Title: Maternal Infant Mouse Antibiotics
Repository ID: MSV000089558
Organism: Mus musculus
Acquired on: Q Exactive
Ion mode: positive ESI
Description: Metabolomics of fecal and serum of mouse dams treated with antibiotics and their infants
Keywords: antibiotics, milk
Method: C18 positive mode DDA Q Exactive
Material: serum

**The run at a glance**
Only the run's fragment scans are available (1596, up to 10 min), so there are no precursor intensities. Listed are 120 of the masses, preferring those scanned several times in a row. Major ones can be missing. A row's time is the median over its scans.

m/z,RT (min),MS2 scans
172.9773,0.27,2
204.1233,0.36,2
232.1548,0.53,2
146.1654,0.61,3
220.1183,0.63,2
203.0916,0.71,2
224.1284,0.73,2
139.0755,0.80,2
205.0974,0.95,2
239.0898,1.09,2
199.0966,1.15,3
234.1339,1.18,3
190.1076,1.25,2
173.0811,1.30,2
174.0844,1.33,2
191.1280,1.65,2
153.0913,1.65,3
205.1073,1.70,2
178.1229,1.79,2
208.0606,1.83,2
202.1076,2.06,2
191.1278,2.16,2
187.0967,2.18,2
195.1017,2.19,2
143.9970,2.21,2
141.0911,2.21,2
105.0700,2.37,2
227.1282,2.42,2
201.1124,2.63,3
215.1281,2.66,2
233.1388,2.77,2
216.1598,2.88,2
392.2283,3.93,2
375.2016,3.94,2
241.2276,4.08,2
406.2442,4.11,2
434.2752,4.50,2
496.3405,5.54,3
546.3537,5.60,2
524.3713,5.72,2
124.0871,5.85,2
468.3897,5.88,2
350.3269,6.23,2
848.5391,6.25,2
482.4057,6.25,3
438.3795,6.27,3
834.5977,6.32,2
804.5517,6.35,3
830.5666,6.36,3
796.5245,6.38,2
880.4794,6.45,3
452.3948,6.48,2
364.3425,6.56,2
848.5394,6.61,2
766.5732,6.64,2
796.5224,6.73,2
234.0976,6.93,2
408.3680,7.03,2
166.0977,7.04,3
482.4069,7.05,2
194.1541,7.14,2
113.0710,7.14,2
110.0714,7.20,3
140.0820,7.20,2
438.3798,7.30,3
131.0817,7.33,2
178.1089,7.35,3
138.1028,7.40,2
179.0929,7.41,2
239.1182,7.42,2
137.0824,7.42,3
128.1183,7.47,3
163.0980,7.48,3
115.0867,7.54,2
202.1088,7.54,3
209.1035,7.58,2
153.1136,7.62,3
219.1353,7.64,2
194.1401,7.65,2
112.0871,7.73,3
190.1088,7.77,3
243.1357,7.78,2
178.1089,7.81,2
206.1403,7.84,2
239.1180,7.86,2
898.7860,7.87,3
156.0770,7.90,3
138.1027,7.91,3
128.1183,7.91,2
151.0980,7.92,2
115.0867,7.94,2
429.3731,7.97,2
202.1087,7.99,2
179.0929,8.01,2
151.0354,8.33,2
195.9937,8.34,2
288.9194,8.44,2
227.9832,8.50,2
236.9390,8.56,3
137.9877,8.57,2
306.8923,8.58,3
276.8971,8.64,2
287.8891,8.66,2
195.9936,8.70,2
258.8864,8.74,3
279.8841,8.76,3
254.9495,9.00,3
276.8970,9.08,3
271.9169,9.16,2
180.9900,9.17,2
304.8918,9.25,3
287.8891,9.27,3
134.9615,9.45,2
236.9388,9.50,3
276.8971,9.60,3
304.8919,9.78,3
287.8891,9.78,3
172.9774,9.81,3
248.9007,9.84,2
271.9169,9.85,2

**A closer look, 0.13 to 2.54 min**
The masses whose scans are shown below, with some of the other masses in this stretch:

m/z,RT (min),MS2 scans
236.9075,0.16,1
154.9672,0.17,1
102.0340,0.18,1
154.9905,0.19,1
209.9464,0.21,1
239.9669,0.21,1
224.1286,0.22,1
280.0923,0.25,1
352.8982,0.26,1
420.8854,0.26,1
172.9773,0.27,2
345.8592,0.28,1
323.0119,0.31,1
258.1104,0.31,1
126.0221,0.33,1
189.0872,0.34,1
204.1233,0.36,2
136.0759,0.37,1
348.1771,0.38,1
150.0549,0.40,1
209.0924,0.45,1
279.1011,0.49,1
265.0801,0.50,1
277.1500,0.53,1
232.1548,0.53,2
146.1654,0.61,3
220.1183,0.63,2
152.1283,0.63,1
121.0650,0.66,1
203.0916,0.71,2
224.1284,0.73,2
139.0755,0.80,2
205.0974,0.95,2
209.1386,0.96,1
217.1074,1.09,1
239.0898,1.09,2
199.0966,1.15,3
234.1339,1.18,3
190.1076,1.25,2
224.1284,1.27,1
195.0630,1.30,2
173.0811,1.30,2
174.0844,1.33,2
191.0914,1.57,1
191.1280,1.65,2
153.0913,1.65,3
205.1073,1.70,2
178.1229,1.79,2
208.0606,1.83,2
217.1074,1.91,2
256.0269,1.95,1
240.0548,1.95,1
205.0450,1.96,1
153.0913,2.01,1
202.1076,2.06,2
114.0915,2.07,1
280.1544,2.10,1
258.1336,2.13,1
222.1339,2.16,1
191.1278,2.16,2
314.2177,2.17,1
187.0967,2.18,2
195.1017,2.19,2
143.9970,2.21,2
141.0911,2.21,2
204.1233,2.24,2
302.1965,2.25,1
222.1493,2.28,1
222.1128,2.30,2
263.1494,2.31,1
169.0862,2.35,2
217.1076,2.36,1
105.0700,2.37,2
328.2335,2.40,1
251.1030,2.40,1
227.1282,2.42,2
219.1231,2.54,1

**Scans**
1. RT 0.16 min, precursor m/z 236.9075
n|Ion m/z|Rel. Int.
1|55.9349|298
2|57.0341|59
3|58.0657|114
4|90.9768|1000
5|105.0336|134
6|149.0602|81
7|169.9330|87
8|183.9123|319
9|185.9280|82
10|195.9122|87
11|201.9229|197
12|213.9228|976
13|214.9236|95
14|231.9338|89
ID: Likely inorganic or metal-containing ion. (p = 0.80)

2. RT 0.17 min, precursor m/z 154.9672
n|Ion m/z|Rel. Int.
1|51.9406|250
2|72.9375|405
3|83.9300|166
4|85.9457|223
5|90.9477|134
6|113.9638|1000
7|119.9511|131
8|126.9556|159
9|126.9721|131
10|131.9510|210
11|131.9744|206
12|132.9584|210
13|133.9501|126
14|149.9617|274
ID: Likely inorganic or metal-containing ion. (p = 0.80)

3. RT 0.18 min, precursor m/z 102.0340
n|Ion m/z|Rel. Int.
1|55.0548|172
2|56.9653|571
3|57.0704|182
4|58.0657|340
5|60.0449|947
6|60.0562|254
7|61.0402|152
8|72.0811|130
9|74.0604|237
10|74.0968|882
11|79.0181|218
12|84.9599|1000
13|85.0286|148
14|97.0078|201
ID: No annotation.

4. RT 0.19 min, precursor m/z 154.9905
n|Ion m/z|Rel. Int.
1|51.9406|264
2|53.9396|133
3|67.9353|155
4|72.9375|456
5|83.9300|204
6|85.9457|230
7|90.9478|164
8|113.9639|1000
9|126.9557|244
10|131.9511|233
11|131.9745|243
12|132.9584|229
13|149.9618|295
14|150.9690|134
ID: Likely inorganic or metal-containing ion. (p = 0.80)

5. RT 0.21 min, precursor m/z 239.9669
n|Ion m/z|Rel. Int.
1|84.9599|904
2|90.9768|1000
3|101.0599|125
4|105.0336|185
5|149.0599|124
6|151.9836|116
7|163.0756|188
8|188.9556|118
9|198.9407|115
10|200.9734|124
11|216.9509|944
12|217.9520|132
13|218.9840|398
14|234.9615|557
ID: Likely inorganic or metal-containing ion. (p = 0.80)

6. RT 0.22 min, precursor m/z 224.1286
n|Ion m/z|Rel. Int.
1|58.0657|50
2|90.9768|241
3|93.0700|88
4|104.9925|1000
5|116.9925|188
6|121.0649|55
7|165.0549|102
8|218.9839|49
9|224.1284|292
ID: Tentative composition C12H18NO3+. A better scan would help confirm this. Much of the strong signal is not assigned to this ion.

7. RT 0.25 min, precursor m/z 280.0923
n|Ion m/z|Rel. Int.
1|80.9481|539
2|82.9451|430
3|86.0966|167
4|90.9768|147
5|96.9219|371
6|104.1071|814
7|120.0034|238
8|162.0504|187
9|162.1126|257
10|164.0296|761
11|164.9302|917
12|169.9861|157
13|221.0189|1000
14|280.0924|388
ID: Assigned product ions: 221.0189 C5H11NaO6P+, 162.1126 C7H16NO3+, 104.1071 C5H14NO+. Tentatively Glycero-3-phosphocholine, C[N+](C)(C)CCOP(=O)([O-])OCC(O)CO (C8H20NO6P, [M+Na]+).

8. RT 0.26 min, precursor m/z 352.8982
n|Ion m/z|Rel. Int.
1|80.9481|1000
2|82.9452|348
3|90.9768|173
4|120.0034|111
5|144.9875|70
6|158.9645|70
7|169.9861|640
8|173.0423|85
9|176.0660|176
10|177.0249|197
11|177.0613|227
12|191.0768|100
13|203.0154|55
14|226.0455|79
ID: Likely inorganic or metal-containing ion. (p = 0.80)

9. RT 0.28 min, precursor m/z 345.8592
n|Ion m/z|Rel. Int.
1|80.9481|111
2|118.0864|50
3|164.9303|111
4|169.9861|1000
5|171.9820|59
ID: Likely inorganic or metal-containing ion. (p = 0.80)

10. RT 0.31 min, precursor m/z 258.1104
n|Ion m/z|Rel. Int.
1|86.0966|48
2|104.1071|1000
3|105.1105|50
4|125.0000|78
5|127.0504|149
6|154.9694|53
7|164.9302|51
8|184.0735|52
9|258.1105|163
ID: Elutes with scan 7, and the two masses fit one molecule, C8H20NO6P, as [M+Na]+ there and [M+H]+ here. Glycero-3-phosphocholine, C8H20NO6P, [M+H]+, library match (level 2). SMILES C[N+](C)(C)CCOP(=O)([O-])OCC(O)CO Isomers are not excluded.

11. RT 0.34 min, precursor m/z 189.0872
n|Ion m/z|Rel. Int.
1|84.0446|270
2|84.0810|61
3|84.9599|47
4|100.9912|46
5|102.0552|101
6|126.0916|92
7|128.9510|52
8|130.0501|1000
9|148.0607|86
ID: Peaks explained: 130.0501 C5H8NO3+, 84.0446 C4H6NO+. [M+H]+ of C7H12N2O4, probably Aceglutamide, CC(=O)NC(CCC(N)=O)C(=O)O. (p = 0.75). Likely class: Carboxylic acids and derivatives.
Candidates for C7H12N2O4 [M+H]+, with the chance of each:
0.75 Aceglutamide, CC(=O)NC(CCC(N)=O)C(=O)O
0.25 something else

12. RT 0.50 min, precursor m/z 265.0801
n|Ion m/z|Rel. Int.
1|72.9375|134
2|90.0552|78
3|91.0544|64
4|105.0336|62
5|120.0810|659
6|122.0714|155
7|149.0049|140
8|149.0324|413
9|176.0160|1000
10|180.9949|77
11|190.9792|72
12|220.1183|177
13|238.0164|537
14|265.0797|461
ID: Assigned ions: 149.0324 C5H6N2NaO2+, 120.0810 C8H10N+, 91.0544 C7H7+, 90.0552 C3H8NO2+. Ion formula C10H14N2NaO5+; adduct and structure open. Much of the strong signal is not assigned to this ion.

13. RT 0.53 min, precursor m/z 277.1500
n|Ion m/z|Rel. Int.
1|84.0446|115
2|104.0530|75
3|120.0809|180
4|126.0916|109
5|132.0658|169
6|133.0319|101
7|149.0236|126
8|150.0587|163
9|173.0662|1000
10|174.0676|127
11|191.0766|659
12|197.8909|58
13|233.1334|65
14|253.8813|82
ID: Small ions: 132.0658 C5H10NO3+, 120.0809 C8H10N+, 84.0446 C4H6NO+. Commonly read as 120.0809 (phenylalanine immonium), though other structures fit.

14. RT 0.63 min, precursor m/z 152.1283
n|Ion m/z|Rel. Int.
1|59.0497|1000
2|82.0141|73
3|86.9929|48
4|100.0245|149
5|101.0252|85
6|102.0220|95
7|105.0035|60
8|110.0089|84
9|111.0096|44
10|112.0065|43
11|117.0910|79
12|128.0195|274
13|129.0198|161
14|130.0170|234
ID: Assigned product ions: 117.0910 C6H13O2+, 59.0497 C3H7O+. Ion C6H18NO3+, likely [M+NH4]+ of C6H14O3; structure open. (p = 0.91).
Candidates for C6H14O3 [M+NH4]+, with the chance of each:
0.19 2-(2-Ethoxyethoxy)ethanol, CCOCCOCCO
0.05 Diglyme, COCCOCCOC
0.76 something else

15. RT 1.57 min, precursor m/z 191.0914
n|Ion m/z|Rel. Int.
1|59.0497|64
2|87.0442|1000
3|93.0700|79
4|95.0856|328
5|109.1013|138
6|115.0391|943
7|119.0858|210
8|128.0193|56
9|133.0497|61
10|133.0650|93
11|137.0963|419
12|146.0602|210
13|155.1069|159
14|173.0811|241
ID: Fragment formulas: 115.0391 C5H7O3+, 87.0442 C4H7O2+. Ion C8H15O5+, likely [M+H]+ of C8H14O5; structure open. (p = 0.99).
Candidates for C8H14O5 [M+H]+, with the chance of each:
0.21 5-(2-hydroxypropoxy)-5-oxopentanoic acid, CC(O)COC(=O)CCCC(=O)O
0.07 5-(3-hydroxypropoxy)-5-oxopentanoic acid, O=C(O)CCCC(=O)OCCCO
0.72 something else

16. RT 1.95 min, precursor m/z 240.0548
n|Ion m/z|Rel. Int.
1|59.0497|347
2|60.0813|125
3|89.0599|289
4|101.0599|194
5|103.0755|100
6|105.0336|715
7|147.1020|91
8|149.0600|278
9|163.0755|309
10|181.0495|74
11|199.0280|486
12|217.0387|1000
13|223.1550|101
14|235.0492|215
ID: Small ions: 103.0755 C5H11O2+, 101.0599 C5H9O2+, 89.0599 C4H9O2+, 60.0813 C3H10N+, 59.0497 C3H7O+. Commonly read as 89.0599 (polyethylene glycol unit), though other structures fit.

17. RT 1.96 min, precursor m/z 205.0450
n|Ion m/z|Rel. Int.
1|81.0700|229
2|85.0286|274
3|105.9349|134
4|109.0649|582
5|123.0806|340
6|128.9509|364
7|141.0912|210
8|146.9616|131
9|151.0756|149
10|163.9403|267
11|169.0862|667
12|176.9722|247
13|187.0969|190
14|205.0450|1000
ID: Unassigned.

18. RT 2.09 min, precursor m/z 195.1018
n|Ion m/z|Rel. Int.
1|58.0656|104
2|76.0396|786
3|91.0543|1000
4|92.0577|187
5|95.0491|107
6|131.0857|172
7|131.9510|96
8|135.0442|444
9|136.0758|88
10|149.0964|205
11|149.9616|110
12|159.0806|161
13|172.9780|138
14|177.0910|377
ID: Peaks explained: 177.0910 C11H13O2+, 149.0964 C10H13O+, 135.0442 C8H7O2+, 91.0543 C7H7+. Ion C11H15O3+, likely [M+H]+ of C11H14O3; structure open. (p = 0.75).
Candidates for C11H14O3 [M+H]+, with the chance of each:
0.07 Angupyrone B, Cc1ccc(C=CCC(C)O)oc1=O
0.07 Angupyrone D, CCC(O)C=Cc1ccc(C)c(=O)o1
0.07 O=C1CCC2=C1C1CCCOC1OC2
0.79 something else

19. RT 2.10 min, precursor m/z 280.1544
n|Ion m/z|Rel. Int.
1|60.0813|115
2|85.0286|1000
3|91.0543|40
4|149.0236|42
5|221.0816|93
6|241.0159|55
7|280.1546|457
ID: The precursor loses C3H9N (trimethylamine) to 221.0816. Marker ions: 91.0543 benzyl/tropylium, 85.0286 acylcarnitine marker, 60.0813 protonated trimethylamine. Phenylacetyl-carnitine, C15H22NO4, [M]+, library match (level 2). SMILES C[N+](C)(C)CC(CC(=O)O)OC(=O)Cc1ccccc1

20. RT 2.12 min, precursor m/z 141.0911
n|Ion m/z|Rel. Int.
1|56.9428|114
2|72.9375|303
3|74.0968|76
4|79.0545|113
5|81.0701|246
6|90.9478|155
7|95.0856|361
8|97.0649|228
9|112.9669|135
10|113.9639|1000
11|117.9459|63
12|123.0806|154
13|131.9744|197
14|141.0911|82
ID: Assigned product ions: 95.0856 C7H11+, 81.0701 C6H9+. Ion formula C8H13O2+; adduct and structure open. Much of the strong signal is not assigned to this ion.

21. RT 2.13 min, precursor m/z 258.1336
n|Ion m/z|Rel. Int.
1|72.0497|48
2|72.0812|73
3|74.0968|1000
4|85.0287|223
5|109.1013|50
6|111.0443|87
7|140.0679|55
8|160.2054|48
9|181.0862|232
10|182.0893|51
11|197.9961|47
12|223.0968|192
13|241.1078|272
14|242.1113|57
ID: Peaks explained: 241.1078 C12H17O5+, 223.0968 C12H15O4+, 181.0862 C10H13O3+, 111.0443 C6H7O2+, 109.1013 C8H13+, 85.0287 C4H5O2+. Ion formula C12H20NO5+; adduct and structure open. (p = 1.00)

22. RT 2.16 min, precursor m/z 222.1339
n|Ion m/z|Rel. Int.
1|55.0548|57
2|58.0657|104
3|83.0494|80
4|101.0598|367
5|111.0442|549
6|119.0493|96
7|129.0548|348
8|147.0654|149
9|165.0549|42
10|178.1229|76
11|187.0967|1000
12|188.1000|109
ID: Fragments: 187.0967 C9H15O4+, 129.0548 C6H9O3+, 111.0442 C6H7O2+, 101.0598 C5H9O2+. Ion C9H20NO5+, likely [M+NH4]+ of C9H16O5; structure open. (p = 0.96)

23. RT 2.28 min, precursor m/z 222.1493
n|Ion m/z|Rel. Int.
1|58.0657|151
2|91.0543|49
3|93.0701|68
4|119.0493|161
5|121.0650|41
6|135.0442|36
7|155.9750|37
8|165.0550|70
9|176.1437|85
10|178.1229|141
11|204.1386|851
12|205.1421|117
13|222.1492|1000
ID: Ion formula C13H20NO2+; adduct and structure open. (p = 1.00)

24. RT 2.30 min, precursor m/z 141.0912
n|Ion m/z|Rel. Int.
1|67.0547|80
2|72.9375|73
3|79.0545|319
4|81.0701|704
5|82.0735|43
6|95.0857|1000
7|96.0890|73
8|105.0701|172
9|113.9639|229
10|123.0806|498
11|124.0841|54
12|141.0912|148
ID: Fragment formulas: 123.0806 C8H11O+, 95.0857 C7H11+, 81.0701 C6H9+. Ion formula C8H13O2+; adduct and structure open. (p = 1.00)

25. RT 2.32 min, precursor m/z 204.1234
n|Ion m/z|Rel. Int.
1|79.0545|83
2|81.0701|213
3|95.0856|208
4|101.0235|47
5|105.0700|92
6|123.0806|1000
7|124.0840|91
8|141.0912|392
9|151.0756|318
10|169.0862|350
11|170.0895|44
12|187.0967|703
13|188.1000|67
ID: Peaks explained: 187.0967 C9H15O4+, 169.0862 C9H13O3+, 151.0756 C9H11O2+, 141.0912 C8H13O2+, 123.0806 C8H11O+, 81.0701 C6H9+. Ion formula C9H18NO4+; adduct and structure open. (p = 1.00)

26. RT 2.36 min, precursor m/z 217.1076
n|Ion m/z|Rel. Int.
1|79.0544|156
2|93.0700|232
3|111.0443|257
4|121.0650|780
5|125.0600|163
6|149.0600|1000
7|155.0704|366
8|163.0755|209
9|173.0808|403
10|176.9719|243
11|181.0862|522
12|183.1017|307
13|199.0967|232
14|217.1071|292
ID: Fragments: 149.0600 C9H9O2+, 121.0650 C8H9O+. Ion formula C10H17O5+; adduct and structure open. (p = 0.96)

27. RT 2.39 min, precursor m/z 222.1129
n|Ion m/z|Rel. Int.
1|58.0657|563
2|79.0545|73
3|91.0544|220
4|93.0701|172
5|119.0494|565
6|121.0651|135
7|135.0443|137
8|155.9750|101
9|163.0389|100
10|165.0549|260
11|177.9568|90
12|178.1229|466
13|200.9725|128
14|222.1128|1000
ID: Peaks explained: 178.1229 C11H16NO+, 165.0549 C9H9O3+, 119.0494 C8H7O+, 58.0657 C3H8N+. Ion formula C12H16NO3+; adduct and structure open. (p = 1.00)

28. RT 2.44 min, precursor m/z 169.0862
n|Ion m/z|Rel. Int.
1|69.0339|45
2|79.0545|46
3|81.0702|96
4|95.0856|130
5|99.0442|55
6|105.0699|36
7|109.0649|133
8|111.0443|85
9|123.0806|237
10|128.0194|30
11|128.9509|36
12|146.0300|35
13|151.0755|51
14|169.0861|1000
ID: Assigned ions: 123.0806 C8H11O+, 111.0443 C6H7O2+, 109.0649 C7H9O+, 99.0442 C5H7O2+, 95.0856 C7H11+, 81.0702 C6H9+. Ion formula C9H13O3+; adduct and structure open. (p = 1.00)

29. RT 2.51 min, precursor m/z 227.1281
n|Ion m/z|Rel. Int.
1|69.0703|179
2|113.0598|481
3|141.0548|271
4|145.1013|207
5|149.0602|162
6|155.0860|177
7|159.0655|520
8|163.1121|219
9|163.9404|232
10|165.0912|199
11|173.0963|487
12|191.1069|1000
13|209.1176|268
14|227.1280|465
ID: Peaks explained: 191.1069 C12H15O2+, 159.0655 C7H11O4+. Ion formula C12H19O4+; adduct and structure open. (p = 1.00)

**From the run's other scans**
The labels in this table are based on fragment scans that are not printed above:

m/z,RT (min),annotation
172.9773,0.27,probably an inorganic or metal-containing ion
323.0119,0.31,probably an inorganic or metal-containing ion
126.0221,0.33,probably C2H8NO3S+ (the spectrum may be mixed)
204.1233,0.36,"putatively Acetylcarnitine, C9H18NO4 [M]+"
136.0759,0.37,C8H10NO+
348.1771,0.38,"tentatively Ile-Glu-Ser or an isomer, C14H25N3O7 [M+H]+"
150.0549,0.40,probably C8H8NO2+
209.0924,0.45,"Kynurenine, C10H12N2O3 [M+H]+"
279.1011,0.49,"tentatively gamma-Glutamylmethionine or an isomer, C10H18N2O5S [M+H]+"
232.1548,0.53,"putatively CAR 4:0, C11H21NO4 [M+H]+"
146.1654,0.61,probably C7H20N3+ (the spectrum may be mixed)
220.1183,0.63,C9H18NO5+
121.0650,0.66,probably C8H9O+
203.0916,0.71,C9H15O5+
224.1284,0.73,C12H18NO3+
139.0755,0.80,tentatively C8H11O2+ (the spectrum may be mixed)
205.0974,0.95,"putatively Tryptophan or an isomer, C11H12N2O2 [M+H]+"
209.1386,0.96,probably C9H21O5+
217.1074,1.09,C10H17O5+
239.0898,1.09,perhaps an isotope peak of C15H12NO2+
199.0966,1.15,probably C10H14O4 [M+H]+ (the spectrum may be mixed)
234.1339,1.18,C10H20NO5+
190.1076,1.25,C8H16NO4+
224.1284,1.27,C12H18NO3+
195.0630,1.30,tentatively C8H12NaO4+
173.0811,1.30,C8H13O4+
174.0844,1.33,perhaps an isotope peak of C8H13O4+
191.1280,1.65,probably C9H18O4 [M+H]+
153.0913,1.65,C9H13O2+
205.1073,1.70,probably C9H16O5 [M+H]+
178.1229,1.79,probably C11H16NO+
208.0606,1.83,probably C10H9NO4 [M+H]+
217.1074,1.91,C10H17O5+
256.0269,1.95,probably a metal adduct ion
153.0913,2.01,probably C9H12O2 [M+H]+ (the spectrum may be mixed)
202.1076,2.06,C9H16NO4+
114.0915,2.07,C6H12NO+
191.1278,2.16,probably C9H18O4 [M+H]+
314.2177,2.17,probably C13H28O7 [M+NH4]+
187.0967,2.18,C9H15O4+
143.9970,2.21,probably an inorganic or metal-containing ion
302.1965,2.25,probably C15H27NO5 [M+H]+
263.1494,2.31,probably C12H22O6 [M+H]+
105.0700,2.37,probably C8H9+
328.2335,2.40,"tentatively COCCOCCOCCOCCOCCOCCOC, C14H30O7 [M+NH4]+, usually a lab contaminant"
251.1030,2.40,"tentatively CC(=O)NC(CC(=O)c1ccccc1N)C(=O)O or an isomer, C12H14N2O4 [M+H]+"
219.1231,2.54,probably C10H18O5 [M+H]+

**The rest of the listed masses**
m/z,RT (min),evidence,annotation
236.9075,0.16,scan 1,probably an inorganic or metal-containing ion
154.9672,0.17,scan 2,probably an inorganic or metal-containing ion
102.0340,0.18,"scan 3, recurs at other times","unknown (perhaps background, or a peak's tail)"
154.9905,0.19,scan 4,probably an inorganic or metal-containing ion
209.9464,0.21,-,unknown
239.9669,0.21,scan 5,probably an inorganic or metal-containing ion
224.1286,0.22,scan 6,tentatively C12H18NO3+ (the spectrum may be mixed)
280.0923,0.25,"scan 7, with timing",probably [M+Na]+ of the molecule that gives 258.1104 (putatively Glycero-3-phosphocholine)
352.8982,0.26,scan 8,probably an inorganic or metal-containing ion
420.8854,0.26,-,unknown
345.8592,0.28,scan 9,probably an inorganic or metal-containing ion
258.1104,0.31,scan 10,"putatively Glycero-3-phosphocholine, C8H20NO6P [M+H]+"
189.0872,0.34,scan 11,"likely Aceglutamide, C7H12N2O4 [M+H]+"
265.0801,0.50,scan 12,probably C10H14N2NaO5+ (the spectrum may be mixed)
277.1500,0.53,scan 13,unknown
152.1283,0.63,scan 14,probably C6H14O3 [M+NH4]+
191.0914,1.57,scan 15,probably C8H14O5 [M+H]+
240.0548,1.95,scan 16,unknown
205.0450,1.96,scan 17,unknown
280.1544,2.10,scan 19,"putatively Phenylacetyl-carnitine, C15H22NO4 [M]+"
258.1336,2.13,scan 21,C12H20NO5+
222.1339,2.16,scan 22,probably C9H16O5 [M+NH4]+
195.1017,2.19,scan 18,probably C11H14O3 [M+H]+
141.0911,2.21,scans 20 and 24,probably C8H13O2+ (the spectrum may be mixed)
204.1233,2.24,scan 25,C9H18NO4+
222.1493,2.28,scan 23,C13H20NO2+
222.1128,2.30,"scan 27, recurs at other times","C12H16NO3+ (perhaps background, or a peak's tail)"
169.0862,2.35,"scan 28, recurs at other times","C9H13O3+ (perhaps background, or a peak's tail)"
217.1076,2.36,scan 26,C10H17O5+
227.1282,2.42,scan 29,C12H19O4+

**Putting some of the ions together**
- At 0.31 min, 2 masses probably come from one molecule, putatively Glycero-3-phosphocholine (C8H20NO6P): 258.1104 [M+H]+ and 280.0923 [M+Na]+.